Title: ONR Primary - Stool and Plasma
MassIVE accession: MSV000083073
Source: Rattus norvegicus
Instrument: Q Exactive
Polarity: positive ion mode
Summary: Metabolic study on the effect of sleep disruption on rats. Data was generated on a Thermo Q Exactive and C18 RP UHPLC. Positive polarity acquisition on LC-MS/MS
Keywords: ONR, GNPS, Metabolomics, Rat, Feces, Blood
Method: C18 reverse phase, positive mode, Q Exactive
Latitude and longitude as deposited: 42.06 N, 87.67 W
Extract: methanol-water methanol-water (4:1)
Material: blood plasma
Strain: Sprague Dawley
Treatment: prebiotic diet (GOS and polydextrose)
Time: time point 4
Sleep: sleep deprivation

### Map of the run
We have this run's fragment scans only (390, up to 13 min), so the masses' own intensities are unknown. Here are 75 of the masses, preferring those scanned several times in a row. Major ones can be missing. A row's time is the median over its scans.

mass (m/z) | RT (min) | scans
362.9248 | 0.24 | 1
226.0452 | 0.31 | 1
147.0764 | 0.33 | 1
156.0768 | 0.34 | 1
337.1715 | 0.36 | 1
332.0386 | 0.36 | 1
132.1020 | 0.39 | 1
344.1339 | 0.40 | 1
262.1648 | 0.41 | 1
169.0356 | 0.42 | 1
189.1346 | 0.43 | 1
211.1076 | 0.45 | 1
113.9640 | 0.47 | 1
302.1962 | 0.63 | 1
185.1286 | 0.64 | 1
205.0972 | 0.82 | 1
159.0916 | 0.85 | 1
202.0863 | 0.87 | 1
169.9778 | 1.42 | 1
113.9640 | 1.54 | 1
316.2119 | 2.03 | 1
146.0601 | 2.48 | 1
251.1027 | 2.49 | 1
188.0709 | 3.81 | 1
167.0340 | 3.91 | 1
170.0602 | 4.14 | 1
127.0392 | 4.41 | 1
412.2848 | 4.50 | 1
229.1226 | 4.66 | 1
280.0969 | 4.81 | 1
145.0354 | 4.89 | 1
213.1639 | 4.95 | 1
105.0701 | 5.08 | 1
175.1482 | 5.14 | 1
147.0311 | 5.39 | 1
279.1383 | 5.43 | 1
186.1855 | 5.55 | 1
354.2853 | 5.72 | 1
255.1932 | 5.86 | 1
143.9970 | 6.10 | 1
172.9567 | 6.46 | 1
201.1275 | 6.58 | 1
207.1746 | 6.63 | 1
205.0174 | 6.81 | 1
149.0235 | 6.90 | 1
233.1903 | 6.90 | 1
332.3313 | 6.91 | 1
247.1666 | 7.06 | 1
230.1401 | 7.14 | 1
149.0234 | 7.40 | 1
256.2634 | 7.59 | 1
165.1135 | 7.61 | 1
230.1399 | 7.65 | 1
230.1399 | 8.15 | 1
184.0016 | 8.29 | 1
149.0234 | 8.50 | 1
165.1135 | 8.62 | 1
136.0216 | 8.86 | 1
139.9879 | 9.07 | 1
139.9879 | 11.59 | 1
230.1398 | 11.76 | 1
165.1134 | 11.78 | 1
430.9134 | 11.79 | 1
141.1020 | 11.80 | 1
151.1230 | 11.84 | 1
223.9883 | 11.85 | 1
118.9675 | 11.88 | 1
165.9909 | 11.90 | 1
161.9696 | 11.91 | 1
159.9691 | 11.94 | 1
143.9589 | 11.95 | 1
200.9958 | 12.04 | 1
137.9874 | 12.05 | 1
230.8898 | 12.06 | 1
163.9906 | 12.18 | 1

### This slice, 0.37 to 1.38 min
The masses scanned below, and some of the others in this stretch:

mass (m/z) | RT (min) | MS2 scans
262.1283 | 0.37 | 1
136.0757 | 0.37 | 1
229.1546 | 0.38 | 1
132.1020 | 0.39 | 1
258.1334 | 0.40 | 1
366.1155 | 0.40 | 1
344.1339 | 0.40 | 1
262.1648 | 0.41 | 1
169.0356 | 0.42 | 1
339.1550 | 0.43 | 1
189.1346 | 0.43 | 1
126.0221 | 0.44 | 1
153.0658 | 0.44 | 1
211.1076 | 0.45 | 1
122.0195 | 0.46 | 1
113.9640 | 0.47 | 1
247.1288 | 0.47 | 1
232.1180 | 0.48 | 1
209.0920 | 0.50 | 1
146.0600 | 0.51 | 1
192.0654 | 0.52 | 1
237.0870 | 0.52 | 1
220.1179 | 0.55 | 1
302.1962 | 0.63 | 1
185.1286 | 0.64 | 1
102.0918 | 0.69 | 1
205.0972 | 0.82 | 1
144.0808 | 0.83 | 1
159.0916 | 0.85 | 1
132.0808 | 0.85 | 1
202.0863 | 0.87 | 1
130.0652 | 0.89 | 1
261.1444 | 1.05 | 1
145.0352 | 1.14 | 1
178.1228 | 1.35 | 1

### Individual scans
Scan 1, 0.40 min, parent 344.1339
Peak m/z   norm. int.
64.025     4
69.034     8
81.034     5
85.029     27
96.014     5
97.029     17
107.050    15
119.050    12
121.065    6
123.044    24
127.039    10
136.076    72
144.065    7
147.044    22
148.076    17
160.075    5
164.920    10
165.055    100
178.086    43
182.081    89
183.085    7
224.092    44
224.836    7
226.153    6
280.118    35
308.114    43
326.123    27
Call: Composition C15H22NO8+; not identified further. Class: Carboxylic acids and derivatives.
Assigned peaks: 308.114 C15H18NO6+ (2 H2O lost); 280.118 C14H18NO5+ (CH2O2 + H2O lost); 224.092 C11H14NO4+; 182.081 C9H12NO3+; 178.086 C10H12NO2+; 165.055 C9H9O3+; 148.076 C9H10NO+; 147.044 C9H7O2+; 144.065 C6H10NO3+; 136.076 C8H10NO+; 127.039 C6H7O3+; 123.044 C7H7O2+; 121.065 C8H9O+; 119.050 C8H7O+; 107.050 C7H7O+; 97.029 C5H5O2+; 85.029 C4H5O2+; 81.034 C5H5O+; 69.034 C4H5O+

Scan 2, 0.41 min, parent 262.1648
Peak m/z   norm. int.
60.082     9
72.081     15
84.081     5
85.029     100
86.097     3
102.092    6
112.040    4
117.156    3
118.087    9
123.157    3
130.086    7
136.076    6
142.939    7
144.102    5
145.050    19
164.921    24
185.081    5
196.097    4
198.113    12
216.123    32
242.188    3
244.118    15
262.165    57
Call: [M+H]+ of CAR 5:0;O, C12H23NO5 (rule-based lipid annotation). The places of the oxygens and of any double bond are not determined.
Assigned peaks: 262.165 C12H24NO5+ precursor; 216.123 C10H18NO4+ (C2H6O lost); 198.113 C10H16NO3+; 185.081 C9H13O4+; 145.050 C6H9O4+; 144.102 C7H14NO2+; 136.076 C8H10NO+; 130.086 C6H12NO2+; 118.087 C5H12NO2+; 102.092 C5H12NO+; 85.029 C4H5O2+; 84.081 C5H10N+; 72.081 C4H10N+; 60.082 C3H10N+

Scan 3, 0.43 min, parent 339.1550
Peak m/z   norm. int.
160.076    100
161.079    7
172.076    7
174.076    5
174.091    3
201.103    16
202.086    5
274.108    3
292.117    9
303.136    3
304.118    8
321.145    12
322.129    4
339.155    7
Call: Likely formula C16H22N2O6 ([M+H]+, ion C16H23N2O6+).
Assigned peaks: 339.155 C16H23N2O6+ precursor; 321.145 C16H21N2O5+ (H2O lost); 202.086 C12H12NO2+; 201.103 C12H13N2O+; 174.076 C7H12NO4+; 172.076 C11H10NO+; 160.076 C10H10NO+
Chance of each structure for C16H22N2O6 [M+H]+: Oc1ccc2[nH]cc(CCNCC3(O)OCC(O)C(O)C3O)c2c1, p=0.11; OCC1OC(O)C(NCCc2c[nH]c3ccc(O)cc23)C(O)C1O (in silico), p=0.04; OCC1OC(NCCc2c[nH]c3ccc(O)cc23)C(O)C(O)C1O (in silico), p=0.04; other, p=0.81

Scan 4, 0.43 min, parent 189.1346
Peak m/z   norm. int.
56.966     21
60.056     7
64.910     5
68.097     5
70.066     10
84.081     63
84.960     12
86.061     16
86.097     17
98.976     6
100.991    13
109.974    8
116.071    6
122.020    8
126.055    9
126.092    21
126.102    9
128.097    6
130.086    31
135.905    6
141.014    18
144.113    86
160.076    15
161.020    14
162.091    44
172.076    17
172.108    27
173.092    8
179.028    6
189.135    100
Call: Composition C7H17N4O2+; not identified further. Class: Carboxylic acids and derivatives.
Assigned peaks: 189.135 C7H17N4O2+ precursor; 172.108 C7H14N3O2+ (NH3 lost); 144.113 C6H14N3O+ (CH3NO lost); 130.086 C6H12NO2+ (CH5N3 lost); 126.102 C6H12N3+ (CH5NO2 lost); 116.071 C5H10NO2+ (C2H7N3 lost); 86.097 C5H12N+; 86.061 C4H8NO+; 84.081 C5H10N+; 70.066 C4H8N+

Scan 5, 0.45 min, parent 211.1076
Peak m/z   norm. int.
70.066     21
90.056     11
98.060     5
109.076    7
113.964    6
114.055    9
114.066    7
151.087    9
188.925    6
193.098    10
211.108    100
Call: Composition C10H15N2O3+; not identified further. Class: Carboxylic acids and derivatives.
Assigned peaks: 211.108 C10H15N2O3+ precursor; 193.098 C10H13N2O2+ (H2O lost); 151.087 C8H11N2O+ (C2H4O2 lost); 114.055 C5H8NO2+ (C5H7NO lost); 109.076 C6H9N2+; 98.060 C5H8NO+; 90.056 C3H8NO2+; 70.066 C4H8N+
Chance of each structure for C10H14N2O3 [M+H]+: Cyclic-Pro-hyp, O=C1C2CC(O)CN2C(=O)C2CCCN12, p=0.10; O=C(O)C1CCCN1C(=O)C1CC=CN1 (in silico), p=0.08; other, p=0.82

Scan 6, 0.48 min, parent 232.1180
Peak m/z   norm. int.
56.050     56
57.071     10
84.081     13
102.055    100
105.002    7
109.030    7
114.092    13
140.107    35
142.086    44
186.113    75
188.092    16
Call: Likely formula C10H17NO5 ([M+H]+, ion C10H18NO5+). Class: Carboxylic acids and derivatives.
Assigned peaks: 188.092 C8H14NO4+ (C2H4O lost); 186.113 C9H16NO3+ (CH2O2 lost); 142.086 C7H12NO2+ (C3H6O3 lost); 140.107 C8H14NO+ (C2H4O4 lost); 114.092 C6H12NO+; 102.055 C4H8NO2+; 84.081 C5H10N+; 57.071 C4H9+; 56.050 C3H6N+

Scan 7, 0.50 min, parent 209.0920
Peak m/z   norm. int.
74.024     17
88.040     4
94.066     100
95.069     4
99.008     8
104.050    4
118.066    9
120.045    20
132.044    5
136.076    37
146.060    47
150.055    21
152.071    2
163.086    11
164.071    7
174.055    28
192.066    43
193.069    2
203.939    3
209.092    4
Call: Putatively Kynurenine (C10H12N2O3, [M+H]+): Nc1ccccc1C(=O)CC(N)C(=O)O. Compound class: Organic oxygen compounds / Organooxygen compounds.
Assigned peaks: 209.092 C10H13N2O3+ precursor; 192.066 C10H10NO3+ (NH3 lost); 174.055 C10H8NO2+ (H2O + NH3 lost); 164.071 C9H10NO2+ (CH3NO lost); 163.086 C9H11N2O+ (CH2O2 lost); 150.055 C8H8NO2+ (C2H5NO lost); 146.060 C9H8NO+ (CH5NO2 lost); 136.076 C8H10NO+ (C2H3NO2 lost); 132.044 C8H6NO+ (C2H7NO2 lost); 120.045 C7H6NO+ (C3H7NO2 lost); 118.066 C8H8N+ (C2H5NO3 lost); 104.050 C7H6N+; 99.008 C4H3O3+; 94.066 C6H8N+; 88.040 C3H6NO2+; 74.024 C2H4NO2+

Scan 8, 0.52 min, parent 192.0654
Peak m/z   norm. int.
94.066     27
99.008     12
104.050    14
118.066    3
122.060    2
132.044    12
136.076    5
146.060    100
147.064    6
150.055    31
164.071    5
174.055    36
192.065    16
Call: Appears at about the same time as scan 7, and together they fit one molecule, C10H12N2O3, as [M+H]+ there and [M+H-NH3]+ here. The ion is then C10H10NO3+.
Assigned peaks: 192.065 C10H10NO3+ precursor; 174.055 C10H8NO2+ (H2O lost); 164.071 C9H10NO2+ (CO lost); 150.055 C8H8NO2+ (C2H2O lost); 146.060 C9H8NO+ (CH2O2 lost); 136.076 C8H10NO+ (C2O2 lost); 132.044 C8H6NO+ (C2H4O2 lost); 104.050 C7H6N+ (C3H4O3 lost); 99.008 C4H3O3+ (C6H7N lost); 94.066 C6H8N+ (C4H2O3 lost)

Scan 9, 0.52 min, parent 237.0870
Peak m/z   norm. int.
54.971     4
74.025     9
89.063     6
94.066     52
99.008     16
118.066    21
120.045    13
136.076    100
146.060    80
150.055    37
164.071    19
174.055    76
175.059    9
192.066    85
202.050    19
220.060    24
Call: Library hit: Formylkynurenine; C11H12N2O4; [M+H]+; NC(CC(=O)c1ccccc1NC=O)C(=O)O. Belongs to Organic oxygen compounds > Organooxygen compounds.
Assigned peaks: 220.060 C11H10NO4+ (NH3 lost); 202.050 C11H8NO3+ (H2O + NH3 lost); 192.066 C10H10NO3+ (CH3NO lost); 174.055 C10H8NO2+ (CH5NO2 lost); 164.071 C9H10NO2+ (C2H3NO2 lost); 150.055 C8H8NO2+ (C3H5NO2 lost); 146.060 C9H8NO+ (C2H5NO3 lost); 136.076 C8H10NO+; 120.045 C7H6NO+; 118.066 C8H8N+; 99.008 C4H3O3+; 94.066 C6H8N+; 74.025 C2H4NO2+

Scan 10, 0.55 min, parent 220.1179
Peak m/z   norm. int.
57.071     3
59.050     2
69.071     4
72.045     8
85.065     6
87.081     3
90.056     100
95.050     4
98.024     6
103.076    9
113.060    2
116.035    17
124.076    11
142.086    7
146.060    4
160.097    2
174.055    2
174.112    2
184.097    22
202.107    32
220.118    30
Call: Putatively pantothenic acid (C9H17NO5, [M+H]+): CC(C)(CO)C(O)C(=O)NCCC(=O)O Regioisomers cannot be ruled out by MS2. (Organooxygen compounds).
Assigned peaks: 220.118 C9H18NO5+ precursor; 202.107 C9H16NO4+ (H2O lost); 184.097 C9H14NO3+ (2 H2O lost); 174.112 C8H16NO3+ (CH2O2 lost); 160.097 C7H14NO3+ (C2H4O2 lost); 142.086 C7H12NO2+ (C2H6O3 lost); 124.076 C7H10NO+; 116.035 C4H6NO3+; 113.060 C6H9O2+; 103.076 C5H11O2+; 98.024 C4H4NO2+; 95.050 C6H7O+; 90.056 C3H8NO2+; 87.081 C5H11O+; 85.065 C5H9O+; 72.045 C3H6NO+; 69.071 C5H9+; 59.050 C3H7O+; 57.071 C4H9+

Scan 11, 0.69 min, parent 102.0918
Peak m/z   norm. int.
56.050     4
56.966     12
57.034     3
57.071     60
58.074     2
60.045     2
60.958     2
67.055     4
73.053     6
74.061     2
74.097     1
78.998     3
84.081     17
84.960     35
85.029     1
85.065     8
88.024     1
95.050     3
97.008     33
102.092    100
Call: Composition C5H12NO+; not identified further.
Assigned peaks: 102.092 C5H12NO+ precursor; 85.065 C5H9O+ (NH3 lost); 84.081 C5H10N+ (H2O lost); 67.055 C5H7+ (H2O + NH3 lost); 60.045 C2H6NO+ (C3H6 lost); 57.071 C4H9+ (CH3NO lost); 57.034 C3H5O+ (C2H7N lost); 56.050 C3H6N+ (C2H6O lost)

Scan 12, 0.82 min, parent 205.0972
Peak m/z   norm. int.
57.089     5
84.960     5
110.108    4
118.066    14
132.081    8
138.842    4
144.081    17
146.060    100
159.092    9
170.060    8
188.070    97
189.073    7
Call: Putatively Tryptophan (C11H12N2O2, [M+H]+): NC(Cc1c[nH]c2ccccc12)C(=O)O Could also be O=C(O)CNCc1c[nH]c2ccccc12. (Indoles and derivatives).
Assigned peaks: 188.070 C11H10NO2+ (NH3 lost); 170.060 C11H8NO+ (H2O + NH3 lost); 159.092 C10H11N2+ (CH2O2 lost); 146.060 C9H8NO+ (C2H5NO lost); 144.081 C10H10N+ (CH3NO2 lost); 132.081 C9H10N+ (C2H3NO2 lost); 118.066 C8H8N+ (C3H5NO2 lost)

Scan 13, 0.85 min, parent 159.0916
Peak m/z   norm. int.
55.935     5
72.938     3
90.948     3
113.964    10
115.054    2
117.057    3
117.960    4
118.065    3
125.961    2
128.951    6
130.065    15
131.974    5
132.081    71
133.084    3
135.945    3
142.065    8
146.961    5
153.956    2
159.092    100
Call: Composition C10H11N2+; not identified further.
Assigned peaks: 159.092 C10H11N2+ precursor; 142.065 C10H8N+ (NH3 lost); 132.081 C9H10N+ (HCN lost); 130.065 C9H8N+ (CH3N lost); 118.065 C8H8N+ (C2H3N lost)

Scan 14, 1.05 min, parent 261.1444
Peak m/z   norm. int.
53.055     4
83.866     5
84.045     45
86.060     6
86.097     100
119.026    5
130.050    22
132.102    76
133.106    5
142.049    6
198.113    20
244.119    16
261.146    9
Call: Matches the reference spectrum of gamma-Glutamylleucine. Formula C11H20N2O5, ion [M+H]+, structure CC(C)CC(NC(=O)CCC(N)C(=O)O)C(=O)O. Isomers are not excluded. Class: Organic acids and derivatives > Carboxylic acids and derivatives.
Assigned peaks: 261.146 C11H21N2O5+ precursor; 244.119 C11H18NO5+ (NH3 lost); 198.113 C10H16NO3+ (CH5NO2 lost); 142.049 C6H8NO3+; 132.102 C6H14NO2+; 130.050 C5H8NO3+; 86.097 C5H12N+; 86.060 C4H8NO+; 84.045 C4H6NO+

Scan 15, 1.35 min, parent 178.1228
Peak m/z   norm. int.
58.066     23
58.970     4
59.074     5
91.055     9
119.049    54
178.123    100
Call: Composition C11H16NO+; not identified further. Class: Benzene and substituted derivatives.
Assigned peaks: 178.123 C11H16NO+ precursor; 119.049 C8H7O+ (C3H9N lost); 91.055 C7H7+ (C4H9NO lost); 58.066 C3H8N+
Chance of each structure for C11H16NO [M]+: (3-formylphenyl)methyl-trimethylazanium, C[N+](C)(C)Cc1cccc(C=O)c1, p=0.34; (2-formylphenyl)methyl-trimethylazanium, C[N+](C)(C)Cc1ccccc1C=O, p=0.27; trimethyl(phenacyl)azanium, C[N+](C)(C)CC(=O)c1ccccc1, p=0.16; (4-formylphenyl)methyl-trimethylazanium, C[N+](C)(C)Cc1ccc(C=O)cc1, p=0.04; other, p=0.19

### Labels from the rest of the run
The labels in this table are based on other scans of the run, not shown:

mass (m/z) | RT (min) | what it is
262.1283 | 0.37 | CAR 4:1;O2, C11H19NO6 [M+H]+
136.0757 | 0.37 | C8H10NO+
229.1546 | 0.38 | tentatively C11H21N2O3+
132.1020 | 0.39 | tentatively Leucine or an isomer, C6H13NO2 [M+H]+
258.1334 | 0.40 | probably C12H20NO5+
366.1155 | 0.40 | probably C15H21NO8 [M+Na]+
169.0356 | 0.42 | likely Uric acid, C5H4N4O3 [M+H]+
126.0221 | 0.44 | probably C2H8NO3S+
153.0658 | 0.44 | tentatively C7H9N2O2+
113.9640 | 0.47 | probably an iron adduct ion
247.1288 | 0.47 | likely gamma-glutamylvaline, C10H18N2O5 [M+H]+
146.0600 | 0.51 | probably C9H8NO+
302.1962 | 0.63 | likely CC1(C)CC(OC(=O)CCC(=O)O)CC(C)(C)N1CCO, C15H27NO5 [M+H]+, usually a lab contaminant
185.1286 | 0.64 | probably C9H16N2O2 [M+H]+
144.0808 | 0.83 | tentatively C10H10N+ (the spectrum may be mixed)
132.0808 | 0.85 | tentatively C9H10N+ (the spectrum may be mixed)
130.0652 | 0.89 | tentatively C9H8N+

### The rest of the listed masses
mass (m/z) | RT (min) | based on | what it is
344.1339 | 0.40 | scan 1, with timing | probably [M+H]+ of the molecule that gives 366.1155 (C15H21NO8)
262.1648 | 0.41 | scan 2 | CAR 5:0;O, C12H23NO5 [M+H]+
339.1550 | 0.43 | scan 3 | probably C16H22N2O6 [M+H]+
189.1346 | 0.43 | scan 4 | C7H17N4O2+
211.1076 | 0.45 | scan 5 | C10H15N2O3+
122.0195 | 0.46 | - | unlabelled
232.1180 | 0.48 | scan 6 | probably C10H17NO5 [M+H]+
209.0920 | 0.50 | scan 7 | putatively Kynurenine, C10H12N2O3 [M+H]+
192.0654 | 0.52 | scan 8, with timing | probably [M+H-NH3]+ of the molecule that gives 209.0920 (putatively Kynurenine)
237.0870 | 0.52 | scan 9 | putatively Formylkynurenine, C11H12N2O4 [M+H]+
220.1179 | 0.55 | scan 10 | putatively pantothenic acid, C9H17NO5 [M+H]+
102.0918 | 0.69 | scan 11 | C5H12NO+
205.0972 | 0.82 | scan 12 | putatively Tryptophan or an isomer, C11H12N2O2 [M+H]+
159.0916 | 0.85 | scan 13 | C10H11N2+
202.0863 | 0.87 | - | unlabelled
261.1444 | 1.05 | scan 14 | putatively gamma-Glutamylleucine or an isomer, C11H20N2O5 [M+H]+
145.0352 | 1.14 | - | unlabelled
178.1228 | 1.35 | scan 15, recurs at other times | C11H16NO+ (perhaps background, or a peak's tail)

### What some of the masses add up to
- At 0.40 min, 2 masses probably come from one molecule, C15H21NO8: 366.1155 [M+Na]+ and 344.1339 [M+H]+.
- At 0.50 min, 2 masses probably come from one molecule, putatively Kynurenine (C10H12N2O3): 209.0920 [M+H]+ and 192.0654 [M+H-NH3]+.